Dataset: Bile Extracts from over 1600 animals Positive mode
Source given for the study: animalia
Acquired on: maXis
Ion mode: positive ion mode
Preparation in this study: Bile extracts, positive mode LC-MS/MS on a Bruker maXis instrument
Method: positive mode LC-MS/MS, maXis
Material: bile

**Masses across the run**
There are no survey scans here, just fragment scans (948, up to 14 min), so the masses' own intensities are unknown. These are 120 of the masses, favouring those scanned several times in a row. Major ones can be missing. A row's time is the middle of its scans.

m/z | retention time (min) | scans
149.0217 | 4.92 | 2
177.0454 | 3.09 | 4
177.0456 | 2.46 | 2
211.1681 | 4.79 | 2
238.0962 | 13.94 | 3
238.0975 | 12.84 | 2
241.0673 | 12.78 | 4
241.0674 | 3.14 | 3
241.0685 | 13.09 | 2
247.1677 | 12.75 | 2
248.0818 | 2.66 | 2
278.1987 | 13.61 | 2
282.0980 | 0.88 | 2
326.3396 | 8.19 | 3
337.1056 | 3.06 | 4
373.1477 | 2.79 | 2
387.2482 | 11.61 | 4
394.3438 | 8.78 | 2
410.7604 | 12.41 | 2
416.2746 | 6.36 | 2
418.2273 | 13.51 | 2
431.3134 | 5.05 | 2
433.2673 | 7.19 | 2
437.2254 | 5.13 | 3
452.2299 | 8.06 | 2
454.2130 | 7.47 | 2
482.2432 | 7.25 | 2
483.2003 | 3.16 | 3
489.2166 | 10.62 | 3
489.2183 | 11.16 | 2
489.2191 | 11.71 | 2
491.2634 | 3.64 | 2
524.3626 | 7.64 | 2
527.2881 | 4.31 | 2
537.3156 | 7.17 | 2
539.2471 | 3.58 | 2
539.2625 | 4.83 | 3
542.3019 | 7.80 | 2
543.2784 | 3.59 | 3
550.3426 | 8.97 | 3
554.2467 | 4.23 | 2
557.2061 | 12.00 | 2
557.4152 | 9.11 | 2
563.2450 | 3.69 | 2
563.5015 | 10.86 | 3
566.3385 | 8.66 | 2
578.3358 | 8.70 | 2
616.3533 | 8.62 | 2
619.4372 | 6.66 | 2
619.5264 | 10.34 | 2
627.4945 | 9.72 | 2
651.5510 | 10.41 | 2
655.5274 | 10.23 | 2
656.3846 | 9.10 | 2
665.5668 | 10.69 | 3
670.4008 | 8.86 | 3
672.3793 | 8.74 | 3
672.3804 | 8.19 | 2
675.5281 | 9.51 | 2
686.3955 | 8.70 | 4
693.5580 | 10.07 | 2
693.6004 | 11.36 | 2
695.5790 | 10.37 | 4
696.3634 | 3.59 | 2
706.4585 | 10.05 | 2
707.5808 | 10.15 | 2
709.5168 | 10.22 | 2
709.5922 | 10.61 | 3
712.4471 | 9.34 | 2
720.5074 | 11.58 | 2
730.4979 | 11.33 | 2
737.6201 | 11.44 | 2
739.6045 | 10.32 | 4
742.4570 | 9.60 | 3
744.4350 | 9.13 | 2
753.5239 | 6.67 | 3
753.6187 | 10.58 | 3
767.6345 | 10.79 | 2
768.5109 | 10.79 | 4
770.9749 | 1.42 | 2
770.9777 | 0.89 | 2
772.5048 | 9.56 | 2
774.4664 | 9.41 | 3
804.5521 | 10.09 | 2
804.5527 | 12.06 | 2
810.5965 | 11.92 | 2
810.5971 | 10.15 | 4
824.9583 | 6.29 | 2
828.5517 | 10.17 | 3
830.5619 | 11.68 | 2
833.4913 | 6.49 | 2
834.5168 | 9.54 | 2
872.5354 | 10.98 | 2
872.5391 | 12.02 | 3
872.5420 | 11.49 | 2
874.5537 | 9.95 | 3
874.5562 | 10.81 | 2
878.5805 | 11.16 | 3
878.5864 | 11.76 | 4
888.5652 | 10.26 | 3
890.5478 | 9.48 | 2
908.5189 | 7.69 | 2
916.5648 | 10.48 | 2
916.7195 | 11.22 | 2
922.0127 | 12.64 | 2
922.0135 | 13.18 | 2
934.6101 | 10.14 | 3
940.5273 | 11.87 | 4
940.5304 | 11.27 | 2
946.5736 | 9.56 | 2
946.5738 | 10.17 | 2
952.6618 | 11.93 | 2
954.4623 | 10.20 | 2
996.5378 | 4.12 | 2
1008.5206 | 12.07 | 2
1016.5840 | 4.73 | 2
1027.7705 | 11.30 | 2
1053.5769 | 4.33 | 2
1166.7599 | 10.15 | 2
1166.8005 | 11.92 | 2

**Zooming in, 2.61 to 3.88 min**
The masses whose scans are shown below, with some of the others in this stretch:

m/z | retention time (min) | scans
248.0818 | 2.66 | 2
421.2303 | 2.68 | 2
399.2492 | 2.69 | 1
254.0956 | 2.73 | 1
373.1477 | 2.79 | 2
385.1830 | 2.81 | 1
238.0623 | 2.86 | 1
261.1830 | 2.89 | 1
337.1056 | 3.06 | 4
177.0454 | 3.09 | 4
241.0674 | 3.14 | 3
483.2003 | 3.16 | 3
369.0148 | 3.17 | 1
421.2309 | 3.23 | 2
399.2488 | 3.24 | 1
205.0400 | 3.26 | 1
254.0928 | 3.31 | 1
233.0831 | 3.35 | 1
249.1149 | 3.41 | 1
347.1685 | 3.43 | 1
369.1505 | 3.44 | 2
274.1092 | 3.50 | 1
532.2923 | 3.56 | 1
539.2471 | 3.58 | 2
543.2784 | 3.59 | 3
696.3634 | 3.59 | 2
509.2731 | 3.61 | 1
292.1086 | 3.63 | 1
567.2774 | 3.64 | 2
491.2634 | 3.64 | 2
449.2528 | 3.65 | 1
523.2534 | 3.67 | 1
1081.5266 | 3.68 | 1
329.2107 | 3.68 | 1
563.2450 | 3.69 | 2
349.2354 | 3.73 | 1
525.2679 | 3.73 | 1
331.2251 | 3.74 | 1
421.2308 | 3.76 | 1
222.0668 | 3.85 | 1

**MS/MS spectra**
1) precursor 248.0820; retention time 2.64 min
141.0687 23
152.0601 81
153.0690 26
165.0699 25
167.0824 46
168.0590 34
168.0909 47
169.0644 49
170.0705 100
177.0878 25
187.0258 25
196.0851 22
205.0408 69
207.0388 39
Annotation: Low-mass fragments fit 141.0687 C11H9+.

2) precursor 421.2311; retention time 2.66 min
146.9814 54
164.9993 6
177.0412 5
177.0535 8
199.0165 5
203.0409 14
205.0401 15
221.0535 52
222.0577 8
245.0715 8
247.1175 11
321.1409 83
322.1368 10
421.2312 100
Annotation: C18H39O7P, [M+Na]+: Tri(butoxyethyl)phosphate or an isomer (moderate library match). CCCCOCCOP(=O)(OCCOCCCC)OCCOCCCC.
Assigned peaks: 146.9814: C2H5NaO4P+; 221.0535: C6H15NaO5P+; 321.1409: C12H27NaO6P+ loss of C6H12O; 421.2312: precursor

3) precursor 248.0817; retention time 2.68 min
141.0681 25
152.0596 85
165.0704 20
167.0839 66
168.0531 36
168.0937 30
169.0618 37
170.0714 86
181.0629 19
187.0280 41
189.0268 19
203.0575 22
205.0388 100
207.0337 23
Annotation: Low-mass fragments fit 141.0681 C11H9+.

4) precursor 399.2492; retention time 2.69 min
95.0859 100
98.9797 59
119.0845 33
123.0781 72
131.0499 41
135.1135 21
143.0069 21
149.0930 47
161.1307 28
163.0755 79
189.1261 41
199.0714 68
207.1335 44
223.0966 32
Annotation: Tentative composition C23H36NaO4+.

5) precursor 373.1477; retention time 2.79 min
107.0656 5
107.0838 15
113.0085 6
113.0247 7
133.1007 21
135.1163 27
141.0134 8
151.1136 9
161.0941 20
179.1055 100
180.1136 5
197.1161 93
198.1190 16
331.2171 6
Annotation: C17H25O9+; most likely C17H24O9 as [M+H]+. No structure assigned. This scan alone may not settle the call.
Assigned peaks: 107.0838: C8H11+; 133.1007: C10H13+; 135.1163: C10H15+; 161.0941: C11H13O+; 179.1055: C11H15O2+ loss of C6H10O7; 197.1161: C11H17O3+ loss of C6H8O6
Structure candidates for C17H24O9 [M+H]+, most likely first: CC1(C)CC(OC2OC(C(=O)O)C(O)C(O)C2O)CC2(C)OC(=O)C=C12 (in silico) 0.16; something else 0.84

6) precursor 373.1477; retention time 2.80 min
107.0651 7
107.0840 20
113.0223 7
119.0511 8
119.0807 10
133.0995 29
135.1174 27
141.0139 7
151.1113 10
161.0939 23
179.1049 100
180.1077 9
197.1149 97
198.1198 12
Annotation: C17H25O9+; most likely C17H24O9 as [M+H]+. No structure assigned.
Assigned peaks: 107.0840: C8H11+; 113.0223: C5H5O3+; 133.0995: C10H13+; 151.1113: C10H15O+; 179.1049: C11H15O2+ loss of C6H10O7; 197.1149: C11H17O3+ loss of C6H8O6
Structure candidates for C17H24O9 [M+H]+, most likely first: CC1(C)CC(OC2OC(C(=O)O)C(O)C(O)C2O)CC2(C)OC(=O)C=C12 (in silico) 0.18; something else 0.82

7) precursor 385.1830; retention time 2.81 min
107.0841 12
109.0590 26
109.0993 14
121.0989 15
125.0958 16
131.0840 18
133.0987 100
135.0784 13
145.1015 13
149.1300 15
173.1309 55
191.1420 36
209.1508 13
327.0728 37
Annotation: C19H29O8+; most likely C19H28O8 as [M+H]+. No structure assigned. Much of the strong signal is not assigned to this ion.

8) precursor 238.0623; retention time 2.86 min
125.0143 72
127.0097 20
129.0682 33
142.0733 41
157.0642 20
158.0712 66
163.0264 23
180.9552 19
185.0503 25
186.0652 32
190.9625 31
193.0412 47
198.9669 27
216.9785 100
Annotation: Tentative composition C12H13ClNO2+. Much of the strong signal is not assigned to this ion.

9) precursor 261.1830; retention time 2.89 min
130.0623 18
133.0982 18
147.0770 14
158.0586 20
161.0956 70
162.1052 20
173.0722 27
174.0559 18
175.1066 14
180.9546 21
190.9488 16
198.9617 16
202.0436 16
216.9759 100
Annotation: Unknown.

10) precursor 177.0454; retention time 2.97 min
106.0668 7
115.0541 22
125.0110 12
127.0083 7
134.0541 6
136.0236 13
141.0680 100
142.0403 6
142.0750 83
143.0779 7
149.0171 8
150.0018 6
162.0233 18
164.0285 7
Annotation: Ion formula C11H10Cl+; adduct and structure open. May be an in-source fragment.

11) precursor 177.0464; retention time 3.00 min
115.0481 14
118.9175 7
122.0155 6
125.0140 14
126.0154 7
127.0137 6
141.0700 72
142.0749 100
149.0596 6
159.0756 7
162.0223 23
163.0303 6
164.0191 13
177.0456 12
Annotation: Ion formula C11H10Cl+; adduct and structure open. May be an in-source fragment. Much of the strong signal is not assigned to this ion.

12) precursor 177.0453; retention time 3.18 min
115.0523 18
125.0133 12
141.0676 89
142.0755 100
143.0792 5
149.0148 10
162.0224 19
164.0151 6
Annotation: Tentative composition C10H10OP+. May be an in-source fragment. Much of the strong signal is not assigned to this ion.

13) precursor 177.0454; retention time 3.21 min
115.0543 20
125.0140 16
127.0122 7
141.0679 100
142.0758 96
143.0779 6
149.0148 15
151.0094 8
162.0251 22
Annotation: Tentative composition C10H10OP+. May be an in-source fragment. Much of the strong signal is not assigned to this ion.

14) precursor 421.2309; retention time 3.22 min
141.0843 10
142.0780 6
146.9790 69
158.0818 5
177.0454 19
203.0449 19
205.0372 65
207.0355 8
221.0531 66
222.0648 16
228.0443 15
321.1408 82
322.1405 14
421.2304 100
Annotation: [M+Na]+ of C18H39O7P; best candidate, uncertain: Tri(butoxyethyl)phosphate, CCCCOCCOP(=O)(OCCOCCCC)OCCOCCCC.
Assigned peaks: 221.0531: C6H15NaO5P+; 321.1408: C12H27NaO6P+ loss of C6H12O; 421.2304: precursor
Structure candidates for C18H39O7P [M+Na]+, most likely first: Tri(butoxyethyl)phosphate, CCCCOCCOP(=O)(OCCOCCCC)OCCOCCCC 0.59; something else 0.41

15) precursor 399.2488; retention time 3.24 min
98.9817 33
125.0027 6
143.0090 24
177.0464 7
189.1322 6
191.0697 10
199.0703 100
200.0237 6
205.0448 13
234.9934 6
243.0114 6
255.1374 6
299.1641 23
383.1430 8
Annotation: Tentative composition C18H40O7P+. Much of the strong signal is not assigned to this ion.

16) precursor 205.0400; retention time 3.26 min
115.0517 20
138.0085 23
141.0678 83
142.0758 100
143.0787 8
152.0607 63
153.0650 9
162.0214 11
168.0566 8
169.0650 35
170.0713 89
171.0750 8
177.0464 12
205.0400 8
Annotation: Tentative composition C12H10ClO+. This ion alone may not settle the call.
Assigned peaks: 142.0758: C11H10+•; 152.0607: C12H8+•; 162.0214: C10H7Cl+•; 170.0713: C12H10O+•; 205.0400: precursor

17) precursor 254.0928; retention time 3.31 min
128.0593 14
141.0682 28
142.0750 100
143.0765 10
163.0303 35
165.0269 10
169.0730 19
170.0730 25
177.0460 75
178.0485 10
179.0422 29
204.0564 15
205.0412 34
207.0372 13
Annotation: C13H17ClNO2+; most likely C13H16ClNO2 as [M+H]+. No structure assigned.

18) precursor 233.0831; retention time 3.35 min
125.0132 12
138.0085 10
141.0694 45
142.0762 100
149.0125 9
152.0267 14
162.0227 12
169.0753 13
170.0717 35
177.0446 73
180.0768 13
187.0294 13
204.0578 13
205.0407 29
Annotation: Tentative composition C13H14ClN2+.
Assigned peaks: 141.0694: C11H9+ loss of C2H5ClN2; 142.0762: C11H10+•; 162.0227: C10H7Cl+•; 169.0753: C11H9N2+ loss of C2H5Cl; 177.0446: C11H10Cl+ loss of C2H4N2; 187.0294: C12H8Cl+ loss of CH6N2

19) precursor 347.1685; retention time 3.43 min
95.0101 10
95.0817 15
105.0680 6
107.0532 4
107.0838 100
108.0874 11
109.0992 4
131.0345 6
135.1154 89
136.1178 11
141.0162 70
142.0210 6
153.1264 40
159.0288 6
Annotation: Tentative composition C16H27O8+. This ion alone may not settle the call. Much of the strong signal is not assigned to this ion.

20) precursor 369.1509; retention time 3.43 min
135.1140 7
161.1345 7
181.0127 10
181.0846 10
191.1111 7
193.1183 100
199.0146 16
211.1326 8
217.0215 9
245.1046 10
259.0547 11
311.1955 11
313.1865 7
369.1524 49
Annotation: Tentative composition C16H26NaO8+.
Assigned peaks: 181.0127: C8H5O5+; 181.0846: C10H13O3+ loss of C6H13NaO5; 193.1183: C10H18NaO2+ loss of C6H8O6; 369.1524: precursor

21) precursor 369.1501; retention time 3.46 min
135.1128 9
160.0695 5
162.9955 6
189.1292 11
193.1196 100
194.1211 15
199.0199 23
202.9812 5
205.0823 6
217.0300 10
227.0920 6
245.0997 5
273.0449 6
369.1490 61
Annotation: C16H26NaO8+; most likely C16H26O8 as [M+Na]+. No structure assigned.

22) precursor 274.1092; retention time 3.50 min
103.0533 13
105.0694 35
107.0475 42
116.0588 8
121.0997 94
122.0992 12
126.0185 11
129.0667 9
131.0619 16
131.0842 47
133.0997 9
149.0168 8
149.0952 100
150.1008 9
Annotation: Tentative composition C12H20NO4S+.
Assigned peaks: 103.0533: C8H7+; 105.0694: C8H9+ loss of C4H11NO4S; 107.0475: C7H7O+ loss of C5H13NO3S; 121.0997: C9H13+ loss of C3H7NO4S; 126.0185: C5H4NO3+ loss of C7H16OS; 131.0842: C10H11+; 133.0997: C10H13+ loss of C2H7NO4S; 149.0952: C10H13O+ loss of C2H7NO3S

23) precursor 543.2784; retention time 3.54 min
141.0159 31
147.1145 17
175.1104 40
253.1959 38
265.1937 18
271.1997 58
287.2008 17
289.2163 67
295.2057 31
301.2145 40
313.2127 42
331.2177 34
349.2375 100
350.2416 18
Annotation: Unknown.

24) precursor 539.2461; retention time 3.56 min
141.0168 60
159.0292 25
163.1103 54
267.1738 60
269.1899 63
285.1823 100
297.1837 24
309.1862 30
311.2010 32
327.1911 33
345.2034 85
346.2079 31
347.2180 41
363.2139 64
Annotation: C27H39O11+; most likely C27H38O11 as [M+H]+. No structure assigned.
Assigned peaks: 141.0168: C6H5O4+; 163.1103: C11H15O+; 267.1738: C19H23O+; 285.1823: C19H25O2+; 297.1837: C20H25O2+; 345.2034: C21H29O4+ loss of C6H10O7; 347.2180: C21H31O4+ loss of C6H8O7; 363.2139: C21H31O5+ loss of C6H8O6
Structure candidates for C27H38O11 [M+H]+, most likely first: cortisol 21-glucuronide, CC12CCC(=O)C=C1CCC1C2C(O)CC2(C)C1CCC2(O)C(=O)COC1OC(C(=O)O)C(O)C(O)C1O 0.26; CC12CCC(=O)C=C1CCC1C2C(O)CC2(C)C1CCC2(O)C(=O)COC(=O)C1OC(O)C(O)C(O)C1O 0.04; something else 0.70

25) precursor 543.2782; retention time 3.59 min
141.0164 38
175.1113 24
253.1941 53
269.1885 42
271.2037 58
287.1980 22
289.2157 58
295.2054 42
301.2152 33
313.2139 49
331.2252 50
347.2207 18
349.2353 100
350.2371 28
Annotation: Tentative composition C27H43O11+.
Assigned peaks: 141.0164: C6H5O4+; 175.1113: C12H15O+; 253.1941: C19H25+; 269.1885: C19H25O+; 271.2037: C19H27O+; 287.1980: C19H27O2+; 289.2157: C19H29O2+; 301.2152: C20H29O2+; 313.2139: C21H29O2+; 331.2252: C21H31O3+; 347.2207: C21H31O4+ loss of C6H12O7; 349.2353: C21H33O4+ loss of C6H10O7

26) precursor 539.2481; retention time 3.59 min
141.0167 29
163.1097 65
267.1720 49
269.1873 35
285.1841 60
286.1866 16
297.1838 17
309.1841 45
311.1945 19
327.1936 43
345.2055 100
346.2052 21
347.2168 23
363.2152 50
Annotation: C27H39O11+; most likely C27H38O11 as [M+H]+. No structure assigned.
Assigned peaks: 141.0167: C6H5O4+; 163.1097: C11H15O+; 267.1720: C19H23O+; 269.1873: C19H25O+; 285.1841: C19H25O2+; 297.1838: C20H25O2+; 309.1841: C21H25O2+; 327.1936: C21H27O3+; 345.2055: C21H29O4+ loss of C6H10O7; 363.2152: C21H31O5+ loss of C6H8O6
Structure candidates for C27H38O11 [M+H]+, most likely first: cortisol 21-glucuronide, CC12CCC(=O)C=C1CCC1C2C(O)CC2(C)C1CCC2(O)C(=O)COC1OC(C(=O)O)C(O)C(O)C1O 0.26; CC12CCC(=O)C=C1CCC1C2C(O)CC2(C)C1CCC2(O)C(=O)COC(=O)C1OC(O)C(O)C(O)C1O 0.04; something else 0.70

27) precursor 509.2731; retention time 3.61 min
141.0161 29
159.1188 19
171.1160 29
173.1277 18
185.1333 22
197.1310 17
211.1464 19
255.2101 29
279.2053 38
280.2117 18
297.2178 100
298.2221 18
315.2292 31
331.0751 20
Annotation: Tentative composition C27H41O9+. This ion alone may not settle the call.
Assigned peaks: 171.1160: C13H15+; 197.1310: C15H17+; 211.1464: C16H19+; 255.2101: C19H27+; 297.2178: C21H29O+; 315.2292: C21H31O2+ loss of C6H10O7

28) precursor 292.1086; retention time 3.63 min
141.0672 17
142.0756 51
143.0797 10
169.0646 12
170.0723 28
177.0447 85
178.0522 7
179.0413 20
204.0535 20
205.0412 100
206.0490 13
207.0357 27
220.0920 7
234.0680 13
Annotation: Tentative composition C16H19ClNO2+.

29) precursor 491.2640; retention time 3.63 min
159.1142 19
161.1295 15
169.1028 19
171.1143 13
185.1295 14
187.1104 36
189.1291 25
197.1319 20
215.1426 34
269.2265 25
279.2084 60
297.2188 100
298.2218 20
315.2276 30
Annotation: Tentative composition C27H39O8+.
Assigned peaks: 187.1104: C13H15O+; 197.1319: C15H17+; 215.1426: C15H19O+; 279.2084: C21H27+; 297.2188: C21H29O+ loss of C6H10O7

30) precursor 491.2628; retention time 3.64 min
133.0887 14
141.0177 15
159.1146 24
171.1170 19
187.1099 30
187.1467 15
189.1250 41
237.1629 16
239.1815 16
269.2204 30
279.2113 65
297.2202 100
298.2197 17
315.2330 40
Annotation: Tentative composition C27H39O8+. This scan alone may not settle the call.

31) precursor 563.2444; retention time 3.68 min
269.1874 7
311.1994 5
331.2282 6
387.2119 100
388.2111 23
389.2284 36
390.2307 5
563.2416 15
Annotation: C27H40NaO11+; most likely C27H40O11 as [M+Na]+. No structure assigned.
Assigned peaks: 269.1874: C19H25O+; 311.1994: C21H27O2+; 387.2119: C21H32NaO5+ loss of C6H8O6; 563.2416: precursor
Structure candidates for C27H40O11 [M+Na]+, most likely first: Tetrahydroaldosterone-3-glucuronide, CC12CCC(OC3OC(C(=O)O)C(O)C(O)C3O)CC1CCC1C2C2CC3(C(O)O2)C(C(=O)CO)CCC13 0.45; CC12CCC(O)CC1CCC1C2C(=O)CC2(C)C1CCC2(O)C(=O)COC1OC(C(=O)O)C(O)C(O)C1O 0.10; something else 0.45

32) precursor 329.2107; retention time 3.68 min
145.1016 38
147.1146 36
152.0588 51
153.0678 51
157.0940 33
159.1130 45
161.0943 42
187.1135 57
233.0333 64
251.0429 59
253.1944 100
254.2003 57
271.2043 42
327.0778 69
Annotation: Tentative composition C21H29O3+. Much of the strong signal is not assigned to this ion.

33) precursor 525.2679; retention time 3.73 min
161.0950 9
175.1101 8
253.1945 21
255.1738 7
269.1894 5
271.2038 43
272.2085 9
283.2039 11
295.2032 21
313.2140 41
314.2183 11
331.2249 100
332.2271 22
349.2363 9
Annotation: C27H41O10+; most likely C27H40O10 as [M+H]+. No structure assigned.
Assigned peaks: 161.0950: C11H13O+; 175.1101: C12H15O+; 253.1945: C19H25+; 255.1738: C18H23O+; 269.1894: C19H25O+; 271.2038: C19H27O+; 283.2039: C20H27O+; 295.2032: C21H27O+; 313.2140: C21H29O2+; 331.2249: C21H31O3+ loss of C6H10O7; 349.2363: C21H33O4+ loss of C6H8O6
Structure candidates, most likely first: CC12CC(=O)C3C(CCC4CC(OC5OC(C(=O)O)C(O)C(O)C5O)CCC43C)C1CCC2C(=O)CO as [M+H]+ 0.17; Cortolone-3-glucuronide, CC12CC(OC3OC(C(=O)O)C(O)C(O)C3O)CCC1CCC1C2C(=O)CC2(C)C1CCC2(O)C(O)CO as [M+H-H2O]+ 0.11; CC12CC(=O)C3C(CCC4CC(O)CCC43C)C1CCC2C(=O)COC1OC(C(=O)O)C(O)C(O)C1O as [M+H]+ 0.10; something else 0.62

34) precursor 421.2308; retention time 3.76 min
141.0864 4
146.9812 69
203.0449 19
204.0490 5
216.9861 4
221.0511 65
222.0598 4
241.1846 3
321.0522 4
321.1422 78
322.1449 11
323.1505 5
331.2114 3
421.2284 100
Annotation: C18H39NaO7P+; most likely C18H39O7P as [M+Na]+. No structure assigned.
Assigned peaks: 146.9812: C2H5NaO4P+; 321.1422: C12H27NaO6P+ loss of C6H12O; 421.2284: precursor
Structure candidates for C18H39O7P [M+Na]+, most likely first: Tri(butoxyethyl)phosphate, CCCCOCCOP(=O)(OCCOCCCC)OCCOCCCC 0.17; something else 0.83

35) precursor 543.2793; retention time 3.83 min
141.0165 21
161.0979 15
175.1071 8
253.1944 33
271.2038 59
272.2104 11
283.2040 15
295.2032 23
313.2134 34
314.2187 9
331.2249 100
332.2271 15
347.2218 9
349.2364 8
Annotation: C27H43O11+; most likely C27H42O11 as [M+H]+. No structure assigned.
Assigned peaks: 141.0165: C6H5O4+; 253.1944: C19H25+; 271.2038: C19H27O+; 272.2104: C19H28O+•; 283.2040: C20H27O+; 295.2032: C21H27O+; 313.2134: C21H29O2+; 331.2249: C21H31O3+; 349.2364: C21H33O4+ loss of C6H10O7
Structure candidates for C27H42O11 [M+H]+, most likely first: CC12CCC(OC3OC(C(=O)O)C(O)C(O)C3O)CC1CCC1C2C(=O)CC2(C)C1CCC2(O)C(O)CO 0.23; Cortolone-3-glucuronide, CC12CC(OC3OC(C(=O)O)C(O)C(O)C3O)CCC1CCC1C2C(=O)CC2(C)C1CCC2(O)C(O)CO 0.13; CC12CCC(O)CC1CCC1C2C(O)CC2(C)C1CCC2(O)C(=O)COC1OC(C(=O)O)C(O)C(O)C1O 0.05; something else 0.59

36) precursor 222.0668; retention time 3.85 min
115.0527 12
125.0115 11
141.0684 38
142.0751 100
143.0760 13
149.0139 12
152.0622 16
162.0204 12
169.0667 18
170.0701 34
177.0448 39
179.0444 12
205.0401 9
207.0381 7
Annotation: Ion formula C12H13ClNO+; adduct and structure open. This scan alone may not settle the call. Much of the strong signal is not assigned to this ion.

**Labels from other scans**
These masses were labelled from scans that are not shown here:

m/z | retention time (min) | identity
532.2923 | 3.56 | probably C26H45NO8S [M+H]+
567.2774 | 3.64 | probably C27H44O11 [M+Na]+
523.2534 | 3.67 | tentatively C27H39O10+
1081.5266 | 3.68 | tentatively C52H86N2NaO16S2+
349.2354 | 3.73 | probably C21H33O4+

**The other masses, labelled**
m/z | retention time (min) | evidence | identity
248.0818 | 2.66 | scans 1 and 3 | not assigned
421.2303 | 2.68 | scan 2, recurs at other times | tentatively Tri(butoxyethyl)phosphate or an isomer, C18H39O7P [M+Na]+, usually a lab contaminant (perhaps background, or a peak's tail)
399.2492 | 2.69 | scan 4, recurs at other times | tentatively C23H36NaO4+ (perhaps background, or a peak's tail)
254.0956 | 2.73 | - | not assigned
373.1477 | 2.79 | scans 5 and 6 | probably C17H24O9 [M+H]+
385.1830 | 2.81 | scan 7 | probably C19H28O8 [M+H]+ (the spectrum may be mixed)
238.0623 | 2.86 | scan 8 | tentatively C12H13ClNO2+ (the spectrum may be mixed)
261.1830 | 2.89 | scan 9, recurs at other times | not assigned (perhaps background, or a peak's tail)
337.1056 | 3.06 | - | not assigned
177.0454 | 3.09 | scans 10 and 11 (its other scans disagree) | probably C11H10Cl+
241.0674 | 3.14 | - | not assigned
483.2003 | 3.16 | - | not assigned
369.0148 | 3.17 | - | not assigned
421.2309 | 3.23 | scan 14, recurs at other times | tentatively Tri(butoxyethyl)phosphate, C18H39O7P [M+Na]+, usually a lab contaminant (perhaps background, or a peak's tail)
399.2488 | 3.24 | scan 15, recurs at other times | tentatively C18H40O7P+ (the spectrum may be mixed) (perhaps background, or a peak's tail)
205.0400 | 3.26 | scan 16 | tentatively C12H10ClO+
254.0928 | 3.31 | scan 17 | probably C13H16ClNO2 [M+H]+
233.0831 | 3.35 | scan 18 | tentatively C13H14ClN2+
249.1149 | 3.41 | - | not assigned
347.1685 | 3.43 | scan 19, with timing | probably [M+H]+ of the molecule that gives 369.1505 (C16H26O8)
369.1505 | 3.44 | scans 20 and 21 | probably C16H26O8 [M+Na]+
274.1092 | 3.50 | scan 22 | tentatively C12H20NO4S+
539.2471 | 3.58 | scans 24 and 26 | probably C27H38O11 [M+H]+
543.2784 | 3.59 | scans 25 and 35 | probably C27H42O11 [M+H]+
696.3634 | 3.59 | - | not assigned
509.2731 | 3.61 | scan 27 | tentatively C27H41O9+
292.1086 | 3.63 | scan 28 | tentatively C16H19ClNO2+
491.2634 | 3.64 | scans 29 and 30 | tentatively C27H39O8+
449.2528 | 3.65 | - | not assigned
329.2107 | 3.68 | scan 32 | tentatively C21H29O3+ (the spectrum may be mixed)
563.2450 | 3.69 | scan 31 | probably C27H40O11 [M+Na]+
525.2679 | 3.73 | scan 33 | probably C27H40O10 [M+H]+
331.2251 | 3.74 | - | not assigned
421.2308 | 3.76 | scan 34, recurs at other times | probably C18H39O7P [M+Na]+ (perhaps background, or a peak's tail)
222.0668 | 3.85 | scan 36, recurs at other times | probably C12H13ClNO+ (the spectrum may be mixed) (perhaps background, or a peak's tail)

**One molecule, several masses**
- At 3.44 min, 2 masses probably come from one molecule, C16H26O8: 369.1505 [M+Na]+ and 347.1685 [M+H]+.